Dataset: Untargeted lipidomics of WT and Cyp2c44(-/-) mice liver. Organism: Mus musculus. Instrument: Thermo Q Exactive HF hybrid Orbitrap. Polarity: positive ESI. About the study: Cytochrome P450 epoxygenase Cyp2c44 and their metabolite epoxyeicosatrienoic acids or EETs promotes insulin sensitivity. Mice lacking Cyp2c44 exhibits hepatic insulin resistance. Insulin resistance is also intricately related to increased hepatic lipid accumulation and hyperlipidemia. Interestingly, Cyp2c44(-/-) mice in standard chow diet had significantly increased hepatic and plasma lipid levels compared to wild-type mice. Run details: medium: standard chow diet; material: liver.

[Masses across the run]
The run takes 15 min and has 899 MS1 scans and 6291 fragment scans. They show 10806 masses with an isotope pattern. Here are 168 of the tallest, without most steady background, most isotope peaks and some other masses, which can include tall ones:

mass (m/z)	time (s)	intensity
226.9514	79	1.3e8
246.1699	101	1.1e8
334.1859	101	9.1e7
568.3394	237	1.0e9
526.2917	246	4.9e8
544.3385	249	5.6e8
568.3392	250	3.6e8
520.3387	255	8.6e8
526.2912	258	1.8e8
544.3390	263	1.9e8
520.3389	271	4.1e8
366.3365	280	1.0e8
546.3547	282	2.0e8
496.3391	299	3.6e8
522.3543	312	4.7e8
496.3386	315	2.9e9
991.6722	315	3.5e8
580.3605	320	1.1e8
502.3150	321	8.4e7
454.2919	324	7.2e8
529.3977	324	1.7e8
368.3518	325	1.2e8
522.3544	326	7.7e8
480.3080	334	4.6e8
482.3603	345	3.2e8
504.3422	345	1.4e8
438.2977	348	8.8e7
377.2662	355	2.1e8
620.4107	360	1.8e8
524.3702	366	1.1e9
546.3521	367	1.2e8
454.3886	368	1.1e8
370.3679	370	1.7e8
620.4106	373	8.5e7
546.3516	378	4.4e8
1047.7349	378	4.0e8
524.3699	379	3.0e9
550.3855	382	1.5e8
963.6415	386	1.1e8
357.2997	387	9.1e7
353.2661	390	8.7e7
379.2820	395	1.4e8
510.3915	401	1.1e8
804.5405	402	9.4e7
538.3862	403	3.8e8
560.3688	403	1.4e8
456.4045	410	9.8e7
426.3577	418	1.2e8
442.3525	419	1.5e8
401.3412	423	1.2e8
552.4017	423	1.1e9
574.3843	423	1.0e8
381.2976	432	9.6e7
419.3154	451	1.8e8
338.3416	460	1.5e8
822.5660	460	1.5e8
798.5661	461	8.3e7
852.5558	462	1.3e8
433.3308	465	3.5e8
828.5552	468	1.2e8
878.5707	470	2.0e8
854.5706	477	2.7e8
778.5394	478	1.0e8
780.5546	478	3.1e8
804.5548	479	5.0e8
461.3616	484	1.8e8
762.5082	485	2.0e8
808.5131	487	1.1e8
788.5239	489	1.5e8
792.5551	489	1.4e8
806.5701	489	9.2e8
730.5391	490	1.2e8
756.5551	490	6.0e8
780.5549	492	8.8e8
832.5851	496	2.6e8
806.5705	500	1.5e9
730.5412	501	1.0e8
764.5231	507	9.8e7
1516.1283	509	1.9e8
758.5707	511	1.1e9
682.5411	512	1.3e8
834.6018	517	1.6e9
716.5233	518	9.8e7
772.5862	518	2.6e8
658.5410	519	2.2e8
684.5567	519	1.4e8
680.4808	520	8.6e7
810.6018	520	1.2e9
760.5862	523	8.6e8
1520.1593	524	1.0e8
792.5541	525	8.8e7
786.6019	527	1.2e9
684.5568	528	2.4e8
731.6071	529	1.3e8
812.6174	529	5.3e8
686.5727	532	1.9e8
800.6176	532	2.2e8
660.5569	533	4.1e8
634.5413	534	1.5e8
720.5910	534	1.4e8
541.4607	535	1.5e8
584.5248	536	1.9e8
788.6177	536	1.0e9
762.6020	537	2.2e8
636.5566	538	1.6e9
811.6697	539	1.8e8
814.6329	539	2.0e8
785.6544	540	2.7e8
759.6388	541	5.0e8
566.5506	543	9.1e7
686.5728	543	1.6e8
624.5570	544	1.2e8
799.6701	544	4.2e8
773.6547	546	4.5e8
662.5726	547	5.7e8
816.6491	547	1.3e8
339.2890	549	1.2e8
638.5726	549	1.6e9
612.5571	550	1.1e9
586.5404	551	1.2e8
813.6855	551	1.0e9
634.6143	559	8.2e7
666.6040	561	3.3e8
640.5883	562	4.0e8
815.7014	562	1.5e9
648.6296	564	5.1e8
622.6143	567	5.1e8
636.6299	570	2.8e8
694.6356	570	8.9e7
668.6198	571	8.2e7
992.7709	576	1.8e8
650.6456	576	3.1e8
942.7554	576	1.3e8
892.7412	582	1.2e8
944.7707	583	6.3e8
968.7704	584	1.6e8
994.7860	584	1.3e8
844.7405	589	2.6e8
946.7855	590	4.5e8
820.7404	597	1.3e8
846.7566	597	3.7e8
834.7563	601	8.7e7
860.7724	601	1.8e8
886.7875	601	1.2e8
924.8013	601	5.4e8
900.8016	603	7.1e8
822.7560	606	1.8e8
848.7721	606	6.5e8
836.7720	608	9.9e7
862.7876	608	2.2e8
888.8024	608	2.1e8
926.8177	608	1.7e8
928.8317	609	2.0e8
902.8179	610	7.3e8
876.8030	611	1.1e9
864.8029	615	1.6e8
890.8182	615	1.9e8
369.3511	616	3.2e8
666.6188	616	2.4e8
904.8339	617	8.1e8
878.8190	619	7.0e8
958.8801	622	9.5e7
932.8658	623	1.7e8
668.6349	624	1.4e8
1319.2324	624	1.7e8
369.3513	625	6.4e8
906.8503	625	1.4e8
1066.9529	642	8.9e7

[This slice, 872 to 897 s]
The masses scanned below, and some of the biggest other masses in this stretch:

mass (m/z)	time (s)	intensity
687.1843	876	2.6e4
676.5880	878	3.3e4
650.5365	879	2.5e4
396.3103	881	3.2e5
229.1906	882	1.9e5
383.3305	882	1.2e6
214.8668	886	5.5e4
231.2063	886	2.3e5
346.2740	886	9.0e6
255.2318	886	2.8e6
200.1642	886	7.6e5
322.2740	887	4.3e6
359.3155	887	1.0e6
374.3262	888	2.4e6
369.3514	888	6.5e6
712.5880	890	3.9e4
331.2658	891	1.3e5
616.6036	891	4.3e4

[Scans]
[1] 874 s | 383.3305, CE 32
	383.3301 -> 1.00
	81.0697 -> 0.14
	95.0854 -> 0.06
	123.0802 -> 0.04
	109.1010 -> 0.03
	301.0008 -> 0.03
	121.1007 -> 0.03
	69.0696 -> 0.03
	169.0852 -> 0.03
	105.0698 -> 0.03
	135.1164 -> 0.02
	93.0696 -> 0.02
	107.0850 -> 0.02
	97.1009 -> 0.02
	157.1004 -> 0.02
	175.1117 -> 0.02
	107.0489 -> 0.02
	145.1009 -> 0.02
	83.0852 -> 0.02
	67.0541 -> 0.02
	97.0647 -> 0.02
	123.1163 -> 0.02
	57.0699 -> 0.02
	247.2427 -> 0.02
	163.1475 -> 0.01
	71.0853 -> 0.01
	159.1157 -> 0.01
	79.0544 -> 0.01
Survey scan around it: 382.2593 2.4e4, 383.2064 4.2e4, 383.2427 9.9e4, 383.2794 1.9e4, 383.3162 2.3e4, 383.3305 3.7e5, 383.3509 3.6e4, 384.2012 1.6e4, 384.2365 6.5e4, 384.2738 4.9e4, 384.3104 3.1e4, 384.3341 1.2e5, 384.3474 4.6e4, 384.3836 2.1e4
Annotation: Composition C27H43O+; not identified further. Likely class: Steroids and steroid derivatives.
Possible structures for C27H42O [M+H]+ (probability):
- CC(C)CCCC(C)C1CCC2C3CCC4=CC(=O)C=CC4(C)C3CCC12C 15%
- 3,5-cholestadien-7-one, CC(C)CCCC(C)C1CCC2C3C(=O)C=C4C=CCCC4(C)C3CCC12C 11%
- not listed 74%
Peaks:
- 383.3301 C27H43O+ (precursor)
- 247.2427 C18H31+
- 175.1117 C12H15O+
- 163.1475 C12H19+
- 159.1157 C12H15+
- 157.1004 C12H13+
- 145.1009 C11H13+
- 135.1164 C10H15+
- 109.1010 C8H13+
- 107.0850 C8H11+
- 107.0489 C7H7O+
- 105.0698 C8H9+
- 97.1009 C7H13+
- 97.0647 C6H9O+
- 95.0854 C7H11+
- 93.0696 C7H9+
- 83.0852 C6H11+
- 81.0697 C6H9+
- 79.0544 C6H7+
- 71.0853 C5H11+
- 69.0696 C5H9+
- 67.0541 C5H7+
- 57.0699 C4H9+

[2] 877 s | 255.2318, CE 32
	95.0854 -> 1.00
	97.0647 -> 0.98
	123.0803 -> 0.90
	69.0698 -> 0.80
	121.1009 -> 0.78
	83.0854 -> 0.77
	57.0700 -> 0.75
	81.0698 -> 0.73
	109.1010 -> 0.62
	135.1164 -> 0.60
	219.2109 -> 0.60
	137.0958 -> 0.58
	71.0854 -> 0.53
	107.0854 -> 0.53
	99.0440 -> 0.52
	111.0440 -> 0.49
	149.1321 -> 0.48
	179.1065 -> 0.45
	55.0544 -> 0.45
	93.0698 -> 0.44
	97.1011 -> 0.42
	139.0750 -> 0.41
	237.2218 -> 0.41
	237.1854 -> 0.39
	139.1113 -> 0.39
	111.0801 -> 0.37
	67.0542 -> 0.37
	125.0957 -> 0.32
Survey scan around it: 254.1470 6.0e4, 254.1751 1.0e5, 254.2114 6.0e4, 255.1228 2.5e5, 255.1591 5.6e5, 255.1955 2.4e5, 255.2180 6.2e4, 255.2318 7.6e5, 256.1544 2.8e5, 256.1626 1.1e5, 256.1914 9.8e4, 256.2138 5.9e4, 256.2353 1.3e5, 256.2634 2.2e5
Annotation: Composition C16H31O2+; not identified further.
Peaks:
- 237.2218 C16H29O+ loss of H2O
- 219.2109 C16H27+ loss of 2 H2O
- 139.1113 C9H15O+
- 137.0958 C9H13O+
- 135.1164 C10H15+
- 125.0957 C8H13O+
- 111.0801 C7H11O+
- 109.1010 C8H13+
- 107.0854 C8H11+
- 99.0440 C5H7O2+
- 97.1011 C7H13+
- 97.0647 C6H9O+
- 95.0854 C7H11+
- 93.0698 C7H9+
- 83.0854 C6H11+
- 81.0698 C6H9+
- 71.0854 C5H11+
- 69.0698 C5H9+
- 67.0542 C5H7+
- 57.0700 C4H9+
- 55.0544 C4H7+

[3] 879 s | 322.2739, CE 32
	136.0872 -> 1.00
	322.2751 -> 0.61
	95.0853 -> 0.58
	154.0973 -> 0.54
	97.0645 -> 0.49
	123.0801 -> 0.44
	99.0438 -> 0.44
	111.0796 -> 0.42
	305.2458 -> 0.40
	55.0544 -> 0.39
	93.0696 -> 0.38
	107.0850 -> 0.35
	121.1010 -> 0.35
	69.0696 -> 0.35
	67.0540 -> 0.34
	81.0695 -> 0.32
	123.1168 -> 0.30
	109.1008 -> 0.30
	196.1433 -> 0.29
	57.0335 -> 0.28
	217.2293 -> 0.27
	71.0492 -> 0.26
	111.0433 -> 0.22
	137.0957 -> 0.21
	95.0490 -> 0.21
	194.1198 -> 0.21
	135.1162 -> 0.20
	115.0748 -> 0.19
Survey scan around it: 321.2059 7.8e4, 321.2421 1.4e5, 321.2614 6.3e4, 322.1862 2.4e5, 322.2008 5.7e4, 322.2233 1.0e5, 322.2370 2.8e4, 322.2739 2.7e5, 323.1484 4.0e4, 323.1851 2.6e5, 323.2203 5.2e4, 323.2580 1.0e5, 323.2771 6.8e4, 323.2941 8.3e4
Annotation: Composition C20H36NO2+; not identified further.
Peaks:
- 322.2751 C20H36NO2+ (precursor)
- 305.2458 C20H33O2+ loss of NH3
- 137.0957 C9H13O+
- 136.0872 C9H12O+•
- 135.1162 C10H15+
- 115.0748 C6H11O2+
- 111.0796 C7H11O+
- 111.0433 C6H7O2+
- 109.1008 C8H13+
- 107.0850 C8H11+
- 99.0438 C5H7O2+
- 97.0645 C6H9O+
- 95.0853 C7H11+
- 95.0490 C6H7O+
- 93.0696 C7H9+
- 81.0695 C6H9+
- 71.0492 C4H7O+
- 69.0696 C5H9+
- 67.0540 C5H7+
- 57.0335 C3H5O+
- 55.0544 C4H7+

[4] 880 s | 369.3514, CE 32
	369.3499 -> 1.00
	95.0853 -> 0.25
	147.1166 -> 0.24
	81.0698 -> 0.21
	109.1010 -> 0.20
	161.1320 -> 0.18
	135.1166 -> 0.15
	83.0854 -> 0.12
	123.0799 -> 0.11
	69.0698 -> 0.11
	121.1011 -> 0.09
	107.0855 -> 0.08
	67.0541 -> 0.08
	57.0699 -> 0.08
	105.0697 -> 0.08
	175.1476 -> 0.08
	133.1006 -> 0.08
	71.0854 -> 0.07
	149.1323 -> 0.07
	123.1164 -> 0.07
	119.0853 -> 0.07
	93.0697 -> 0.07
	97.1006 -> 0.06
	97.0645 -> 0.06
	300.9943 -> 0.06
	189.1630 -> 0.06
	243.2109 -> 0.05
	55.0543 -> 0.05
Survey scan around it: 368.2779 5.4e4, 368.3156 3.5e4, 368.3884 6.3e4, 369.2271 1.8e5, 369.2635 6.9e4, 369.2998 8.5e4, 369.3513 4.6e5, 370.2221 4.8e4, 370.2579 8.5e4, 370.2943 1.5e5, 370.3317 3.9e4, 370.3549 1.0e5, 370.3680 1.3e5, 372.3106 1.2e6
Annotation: Composition C27H45+; not identified further. Likely class: Steroids and steroid derivatives.
Peaks:
- 369.3499 C27H45+ (precursor)
- 243.2109 C18H27+
- 189.1630 C14H21+
- 175.1476 C13H19+
- 161.1320 C12H17+
- 149.1323 C11H17+
- 147.1166 C11H15+
- 135.1166 C10H15+
- 133.1006 C10H13+
- 119.0853 C9H11+
- 109.1010 C8H13+
- 107.0855 C8H11+
- 105.0697 C8H9+
- 97.1006 C7H13+
- 95.0853 C7H11+
- 93.0697 C7H9+
- 83.0854 C6H11+
- 81.0698 C6H9+
- 71.0854 C5H11+
- 69.0698 C5H9+
- 67.0541 C5H7+
- 57.0699 C4H9+
- 55.0543 C4H7+

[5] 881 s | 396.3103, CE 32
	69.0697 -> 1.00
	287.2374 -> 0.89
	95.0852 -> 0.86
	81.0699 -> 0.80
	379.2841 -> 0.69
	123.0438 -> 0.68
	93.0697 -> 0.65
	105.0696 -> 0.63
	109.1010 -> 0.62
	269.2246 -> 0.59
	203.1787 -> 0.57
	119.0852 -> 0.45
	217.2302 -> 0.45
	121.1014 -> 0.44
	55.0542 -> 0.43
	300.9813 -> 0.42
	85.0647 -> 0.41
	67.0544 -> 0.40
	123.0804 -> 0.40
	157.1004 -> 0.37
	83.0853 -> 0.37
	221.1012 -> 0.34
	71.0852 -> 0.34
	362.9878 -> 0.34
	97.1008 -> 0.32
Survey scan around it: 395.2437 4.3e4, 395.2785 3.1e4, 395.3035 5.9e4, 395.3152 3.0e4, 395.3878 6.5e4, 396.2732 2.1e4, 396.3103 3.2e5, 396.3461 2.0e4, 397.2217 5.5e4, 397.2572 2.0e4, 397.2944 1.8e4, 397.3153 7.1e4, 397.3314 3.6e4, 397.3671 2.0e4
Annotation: Composition C21H43NNaO4+; not identified further. Another ion of the same compound would help confirm this.
Peaks:
- 287.2374 C20H31O+
- 203.1787 C15H23+
- 157.1004 C12H13+
- 123.0438 C7H7O2+
- 119.0852 C9H11+
- 109.1010 C8H13+
- 105.0696 C8H9+
- 97.1008 C7H13+
- 95.0852 C7H11+
- 93.0697 C7H9+
- 85.0647 C5H9O+
- 83.0853 C6H11+
- 81.0699 C6H9+
- 71.0852 C5H11+
- 69.0697 C5H9+
- 67.0544 C5H7+
- 55.0542 C4H7+

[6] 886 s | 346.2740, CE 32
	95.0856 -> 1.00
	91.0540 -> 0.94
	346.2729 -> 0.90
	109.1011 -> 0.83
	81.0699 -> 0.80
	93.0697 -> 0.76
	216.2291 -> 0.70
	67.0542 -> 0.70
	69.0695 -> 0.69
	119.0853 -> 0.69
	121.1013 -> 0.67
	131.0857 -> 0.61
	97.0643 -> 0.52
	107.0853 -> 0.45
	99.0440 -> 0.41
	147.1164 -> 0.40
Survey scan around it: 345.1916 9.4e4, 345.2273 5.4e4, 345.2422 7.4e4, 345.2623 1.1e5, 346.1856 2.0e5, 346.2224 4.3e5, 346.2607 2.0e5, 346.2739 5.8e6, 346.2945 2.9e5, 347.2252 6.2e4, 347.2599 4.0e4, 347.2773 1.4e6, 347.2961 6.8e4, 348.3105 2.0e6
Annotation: Composition C22H36NO2+; not identified further.
Peaks:
- 346.2729 C22H36NO2+ (precursor)
- 147.1164 C11H15+
- 131.0857 C10H11+
- 119.0853 C9H11+
- 109.1011 C8H13+
- 107.0853 C8H11+
- 99.0440 C5H7O2+
- 97.0643 C6H9O+
- 95.0856 C7H11+
- 93.0697 C7H9+
- 91.0540 C7H7+
- 81.0699 C6H9+
- 69.0695 C5H9+
- 67.0542 C5H7+

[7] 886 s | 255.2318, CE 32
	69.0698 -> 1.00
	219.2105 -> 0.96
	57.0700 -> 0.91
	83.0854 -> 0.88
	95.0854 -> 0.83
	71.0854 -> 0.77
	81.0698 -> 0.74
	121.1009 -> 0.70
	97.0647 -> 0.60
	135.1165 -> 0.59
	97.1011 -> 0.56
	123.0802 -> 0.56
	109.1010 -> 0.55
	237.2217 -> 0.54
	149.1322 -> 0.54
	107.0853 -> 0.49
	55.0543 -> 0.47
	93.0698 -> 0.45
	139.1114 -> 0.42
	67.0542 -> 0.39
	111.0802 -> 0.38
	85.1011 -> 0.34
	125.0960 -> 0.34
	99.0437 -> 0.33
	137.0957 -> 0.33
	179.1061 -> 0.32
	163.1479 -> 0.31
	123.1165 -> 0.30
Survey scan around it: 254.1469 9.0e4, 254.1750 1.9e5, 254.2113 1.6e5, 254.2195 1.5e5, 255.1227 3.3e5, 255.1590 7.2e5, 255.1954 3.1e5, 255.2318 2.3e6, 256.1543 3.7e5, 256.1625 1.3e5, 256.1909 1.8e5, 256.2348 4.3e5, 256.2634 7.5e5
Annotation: Composition C16H31O2+; not identified further. Likely class: Fatty Acyls.
Peaks:
- 237.2217 C16H29O+ loss of H2O
- 219.2105 C16H27+ loss of 2 H2O
- 139.1114 C9H15O+
- 137.0957 C9H13O+
- 135.1165 C10H15+
- 125.0960 C8H13O+
- 111.0802 C7H11O+
- 109.1010 C8H13+
- 107.0853 C8H11+
- 99.0437 C5H7O2+
- 97.1011 C7H13+
- 97.0647 C6H9O+
- 95.0854 C7H11+
- 93.0698 C7H9+
- 85.1011 C6H13+
- 83.0854 C6H11+
- 81.0698 C6H9+
- 71.0854 C5H11+
- 69.0698 C5H9+
- 67.0542 C5H7+
- 57.0700 C4H9+
- 55.0543 C4H7+

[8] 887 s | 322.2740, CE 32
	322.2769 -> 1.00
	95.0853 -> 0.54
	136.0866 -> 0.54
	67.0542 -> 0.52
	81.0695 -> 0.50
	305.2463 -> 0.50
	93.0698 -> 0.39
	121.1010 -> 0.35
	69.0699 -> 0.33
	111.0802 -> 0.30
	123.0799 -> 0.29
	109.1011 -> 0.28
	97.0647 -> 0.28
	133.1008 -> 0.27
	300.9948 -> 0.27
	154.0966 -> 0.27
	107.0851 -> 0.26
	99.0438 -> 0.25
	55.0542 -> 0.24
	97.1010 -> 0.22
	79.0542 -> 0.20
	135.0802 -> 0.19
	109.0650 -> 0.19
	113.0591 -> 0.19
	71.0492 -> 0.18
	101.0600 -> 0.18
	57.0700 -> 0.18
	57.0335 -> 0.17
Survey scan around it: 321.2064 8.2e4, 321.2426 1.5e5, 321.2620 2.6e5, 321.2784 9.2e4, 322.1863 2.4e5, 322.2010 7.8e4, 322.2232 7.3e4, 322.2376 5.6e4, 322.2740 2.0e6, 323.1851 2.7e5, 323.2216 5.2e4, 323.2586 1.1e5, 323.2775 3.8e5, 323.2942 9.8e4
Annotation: Losses from the precursor: NH3 to 305.2463. By mass alone: 133.1008 C10H13+, 109.1011 C8H13+, 109.0650 C7H9O+, 107.0851 C8H11+, 101.0600 C5H9O2+, 97.1010 C7H13+, 95.0853 C7H11+, 93.0698 C7H9+, 81.0695 C6H9+, 79.0542 C6H7+, 69.0699 C5H9+, 67.0542 C5H7+, 57.0700 C4H9+, 57.0335 C3H5O+, 55.0542 C4H7+.

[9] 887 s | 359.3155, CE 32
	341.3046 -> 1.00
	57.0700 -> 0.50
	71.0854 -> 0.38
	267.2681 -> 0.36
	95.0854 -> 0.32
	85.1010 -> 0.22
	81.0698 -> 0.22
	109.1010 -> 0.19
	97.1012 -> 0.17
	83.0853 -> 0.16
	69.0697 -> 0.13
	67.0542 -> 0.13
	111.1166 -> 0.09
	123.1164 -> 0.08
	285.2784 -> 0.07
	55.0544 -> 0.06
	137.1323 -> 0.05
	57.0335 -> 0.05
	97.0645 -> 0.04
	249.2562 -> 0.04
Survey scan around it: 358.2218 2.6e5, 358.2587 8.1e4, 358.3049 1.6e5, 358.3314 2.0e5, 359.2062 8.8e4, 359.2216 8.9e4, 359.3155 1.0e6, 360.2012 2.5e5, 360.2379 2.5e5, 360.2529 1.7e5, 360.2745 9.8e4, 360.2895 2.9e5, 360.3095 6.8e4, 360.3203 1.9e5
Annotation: Likely formula C21H42O4 ([M+H]+, ion C21H43O4+). Likely class: Glycerolipids.
Peaks:
- 341.3046 C21H41O3+ loss of H2O
- 285.2784 C18H37O2+ loss of C3H6O2
- 267.2681 C18H35O+ loss of C3H8O3
- 249.2562 C18H33+
- 137.1323 C10H17+
- 111.1166 C8H15+
- 109.1010 C8H13+
- 97.1012 C7H13+
- 97.0645 C6H9O+
- 95.0854 C7H11+
- 85.1010 C6H13+
- 83.0853 C6H11+
- 81.0698 C6H9+
- 71.0854 C5H11+
- 69.0697 C5H9+
- 67.0542 C5H7+
- 57.0700 C4H9+
- 57.0335 C3H5O+
- 55.0544 C4H7+

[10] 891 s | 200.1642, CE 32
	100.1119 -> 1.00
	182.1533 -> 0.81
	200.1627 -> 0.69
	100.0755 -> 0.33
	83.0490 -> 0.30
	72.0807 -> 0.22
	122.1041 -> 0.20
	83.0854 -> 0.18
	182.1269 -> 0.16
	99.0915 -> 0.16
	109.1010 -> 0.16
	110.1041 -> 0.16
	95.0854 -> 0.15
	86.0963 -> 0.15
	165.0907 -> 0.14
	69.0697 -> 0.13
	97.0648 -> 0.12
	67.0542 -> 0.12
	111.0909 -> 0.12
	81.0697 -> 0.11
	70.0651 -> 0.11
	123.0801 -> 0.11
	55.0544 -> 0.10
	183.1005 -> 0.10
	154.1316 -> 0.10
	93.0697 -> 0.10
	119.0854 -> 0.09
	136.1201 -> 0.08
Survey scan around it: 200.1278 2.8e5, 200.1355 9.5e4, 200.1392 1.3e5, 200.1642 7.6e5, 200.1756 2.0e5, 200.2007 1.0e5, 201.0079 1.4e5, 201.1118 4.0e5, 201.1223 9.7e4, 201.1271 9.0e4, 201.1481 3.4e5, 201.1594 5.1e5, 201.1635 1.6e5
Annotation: Composition C11H22NO2+; not identified further.
Peaks:
- 200.1627 C11H22NO2+ (precursor)
- 182.1533 C11H20NO+ loss of H2O
- 119.0854 C9H11+
- 109.1010 C8H13+ loss of C3H9NO2
- 100.1119 C6H14N+
- 100.0755 C5H10NO+
- 97.0648 C6H9O+
- 95.0854 C7H11+
- 93.0697 C7H9+
- 86.0963 C5H12N+
- 83.0854 C6H11+
- 83.0490 C5H7O+
- 81.0697 C6H9+
- 72.0807 C4H10N+
- 70.0651 C4H8N+
- 69.0697 C5H9+
- 67.0542 C5H7+
- 55.0544 C4H7+

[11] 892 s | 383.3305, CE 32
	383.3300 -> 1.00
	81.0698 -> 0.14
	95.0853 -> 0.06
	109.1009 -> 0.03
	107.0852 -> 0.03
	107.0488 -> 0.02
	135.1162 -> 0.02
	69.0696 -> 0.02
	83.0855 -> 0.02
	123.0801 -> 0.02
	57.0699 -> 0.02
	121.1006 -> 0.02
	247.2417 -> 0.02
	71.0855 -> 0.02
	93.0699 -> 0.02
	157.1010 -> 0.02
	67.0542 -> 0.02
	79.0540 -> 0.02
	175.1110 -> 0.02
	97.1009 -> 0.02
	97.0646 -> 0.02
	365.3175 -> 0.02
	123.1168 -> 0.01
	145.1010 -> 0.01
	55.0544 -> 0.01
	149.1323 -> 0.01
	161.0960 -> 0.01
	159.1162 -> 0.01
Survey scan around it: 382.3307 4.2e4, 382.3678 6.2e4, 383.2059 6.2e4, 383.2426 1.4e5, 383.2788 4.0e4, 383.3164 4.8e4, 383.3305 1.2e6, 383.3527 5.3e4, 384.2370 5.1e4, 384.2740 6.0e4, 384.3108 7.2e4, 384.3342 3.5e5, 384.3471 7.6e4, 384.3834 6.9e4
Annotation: [M+H]+ of C27H42O; a weak lead is 3,5-cholestadien-7-one, CC(C)CCCC(C)C1CCC2C3C(=O)C=C4C=CCCC4(C)C3CCC12C or something close to it. Likely class: Steroids and steroid derivatives.
Possible structures for C27H42O [M+H]+ (probability):
- 3,5-cholestadien-7-one, CC(C)CCCC(C)C1CCC2C3C(=O)C=C4C=CCCC4(C)C3CCC12C 41%
- CC(C)CCCC(C)C1CCC2C3=CC=C4CC(=O)CCC4(C)C3CCC21C 20%
- CC(C)CCCC(C)C1CCC2C3=CC(=O)C4CC=CCC4(C)C3CCC21C 6%
- not listed 33%
Peaks:
- 383.3300 C27H43O+ (precursor)
- 365.3175 C27H41+ loss of H2O
- 247.2417 C18H31+
- 175.1110 C12H15O+
- 161.0960 C11H13O+
- 159.1162 C12H15+
- 157.1010 C12H13+
- 149.1323 C11H17+
- 145.1010 C11H13+
- 135.1162 C10H15+
- 109.1009 C8H13+
- 107.0852 C8H11+
- 107.0488 C7H7O+
- 97.1009 C7H13+
- 97.0646 C6H9O+
- 95.0853 C7H11+
- 93.0699 C7H9+
- 83.0855 C6H11+
- 81.0698 C6H9+
- 79.0540 C6H7+
- 71.0855 C5H11+
- 69.0696 C5H9+
- 67.0542 C5H7+
- 57.0699 C4H9+
- 55.0544 C4H7+

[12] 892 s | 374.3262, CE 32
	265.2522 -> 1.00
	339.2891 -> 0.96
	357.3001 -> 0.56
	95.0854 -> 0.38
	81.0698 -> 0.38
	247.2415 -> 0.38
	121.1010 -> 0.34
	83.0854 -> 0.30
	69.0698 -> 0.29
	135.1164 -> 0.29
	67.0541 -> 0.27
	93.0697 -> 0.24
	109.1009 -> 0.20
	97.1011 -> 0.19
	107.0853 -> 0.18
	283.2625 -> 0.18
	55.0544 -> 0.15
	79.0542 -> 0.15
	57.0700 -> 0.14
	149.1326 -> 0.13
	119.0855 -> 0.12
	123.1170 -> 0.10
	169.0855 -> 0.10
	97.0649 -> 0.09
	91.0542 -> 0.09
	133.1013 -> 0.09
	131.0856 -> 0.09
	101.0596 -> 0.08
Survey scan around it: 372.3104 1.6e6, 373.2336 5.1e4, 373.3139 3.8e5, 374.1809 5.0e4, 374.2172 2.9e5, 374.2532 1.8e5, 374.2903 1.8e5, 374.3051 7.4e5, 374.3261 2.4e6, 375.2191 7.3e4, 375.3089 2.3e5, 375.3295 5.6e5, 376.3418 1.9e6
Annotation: Tentative: MG 18:1 (C21H40O4, [M+NH4]+). (monoacylglycerol).
Peaks:
- 339.2891 C21H39O3+ loss of H2O + NH3
- 265.2522 C18H33O+
- 247.2415 C18H31+
- 149.1326 C11H17+
- 135.1164 C10H15+
- 109.1009 C8H13+
- 107.0853 C8H11+
- 97.1011 C7H13+
- 97.0649 C6H9O+
- 95.0854 C7H11+
- 93.0697 C7H9+
- 91.0542 C7H7+
- 83.0854 C6H11+
- 81.0698 C6H9+
- 79.0542 C6H7+

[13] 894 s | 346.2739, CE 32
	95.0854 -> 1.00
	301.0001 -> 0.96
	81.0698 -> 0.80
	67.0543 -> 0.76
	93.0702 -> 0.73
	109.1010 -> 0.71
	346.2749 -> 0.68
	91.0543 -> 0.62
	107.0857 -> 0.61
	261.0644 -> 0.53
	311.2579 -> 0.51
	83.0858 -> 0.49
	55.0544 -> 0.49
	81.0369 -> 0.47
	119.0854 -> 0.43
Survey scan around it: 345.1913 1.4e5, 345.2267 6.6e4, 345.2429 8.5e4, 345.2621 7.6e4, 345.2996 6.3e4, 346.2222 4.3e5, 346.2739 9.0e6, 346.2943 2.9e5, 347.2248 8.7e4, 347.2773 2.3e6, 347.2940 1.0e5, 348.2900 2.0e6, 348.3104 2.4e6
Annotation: Best ion formula, uncertain: C22H36NO2+.
Peaks:
- 346.2749 C22H36NO2+ (precursor)
- 119.0854 C9H11+
- 109.1010 C8H13+
- 107.0857 C8H11+
- 95.0854 C7H11+
- 93.0702 C7H9+
- 91.0543 C7H7+
- 83.0858 C6H11+
- 81.0698 C6H9+
- 67.0543 C5H7+
- 55.0544 C4H7+

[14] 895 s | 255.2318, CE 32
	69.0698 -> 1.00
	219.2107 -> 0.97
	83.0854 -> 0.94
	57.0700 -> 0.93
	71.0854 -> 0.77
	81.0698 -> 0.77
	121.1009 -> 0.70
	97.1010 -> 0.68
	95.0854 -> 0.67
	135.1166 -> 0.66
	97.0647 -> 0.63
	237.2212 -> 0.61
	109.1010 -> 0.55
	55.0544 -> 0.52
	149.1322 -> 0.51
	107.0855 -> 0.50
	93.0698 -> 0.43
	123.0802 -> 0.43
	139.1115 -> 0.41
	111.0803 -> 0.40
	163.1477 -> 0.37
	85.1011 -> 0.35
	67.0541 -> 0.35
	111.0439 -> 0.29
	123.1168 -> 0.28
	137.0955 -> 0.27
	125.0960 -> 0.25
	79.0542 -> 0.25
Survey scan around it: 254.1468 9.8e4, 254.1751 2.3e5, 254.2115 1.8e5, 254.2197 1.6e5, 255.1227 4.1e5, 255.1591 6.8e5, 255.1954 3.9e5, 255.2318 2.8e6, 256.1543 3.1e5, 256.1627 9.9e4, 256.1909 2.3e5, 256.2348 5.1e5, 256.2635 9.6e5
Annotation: Composition C16H31O2+; not identified further. Likely class: Fatty Acyls.
Peaks:
- 237.2212 C16H29O+ loss of H2O
- 219.2107 C16H27+ loss of 2 H2O
- 139.1115 C9H15O+
- 137.0955 C9H13O+
- 135.1166 C10H15+
- 125.0960 C8H13O+
- 111.0803 C7H11O+
- 109.1010 C8H13+
- 107.0855 C8H11+
- 97.1010 C7H13+
- 97.0647 C6H9O+
- 95.0854 C7H11+
- 93.0698 C7H9+
- 85.1011 C6H13+
- 83.0854 C6H11+
- 81.0698 C6H9+
- 79.0542 C6H7+
- 71.0854 C5H11+
- 69.0698 C5H9+
- 67.0541 C5H7+
- 57.0700 C4H9+
- 55.0544 C4H7+

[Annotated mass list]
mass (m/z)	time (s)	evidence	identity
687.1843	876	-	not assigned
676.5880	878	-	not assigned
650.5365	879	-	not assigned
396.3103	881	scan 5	probably C21H43NNaO4+
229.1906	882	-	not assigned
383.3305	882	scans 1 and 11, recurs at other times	tentatively 3,5-cholestadien-7-one or an isomer, C27H42O [M+H]+ (perhaps background, or a peak's tail)
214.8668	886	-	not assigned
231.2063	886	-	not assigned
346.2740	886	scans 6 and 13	C22H36NO2+
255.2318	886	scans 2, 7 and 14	C16H31O2+
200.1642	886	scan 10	C11H22NO2+
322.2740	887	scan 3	C20H36NO2+
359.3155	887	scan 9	probably C21H42O4 [M+H]+
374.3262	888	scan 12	tentatively MG 18:1 or an isomer, C21H40O4 [M+NH4]+
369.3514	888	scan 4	C27H45+
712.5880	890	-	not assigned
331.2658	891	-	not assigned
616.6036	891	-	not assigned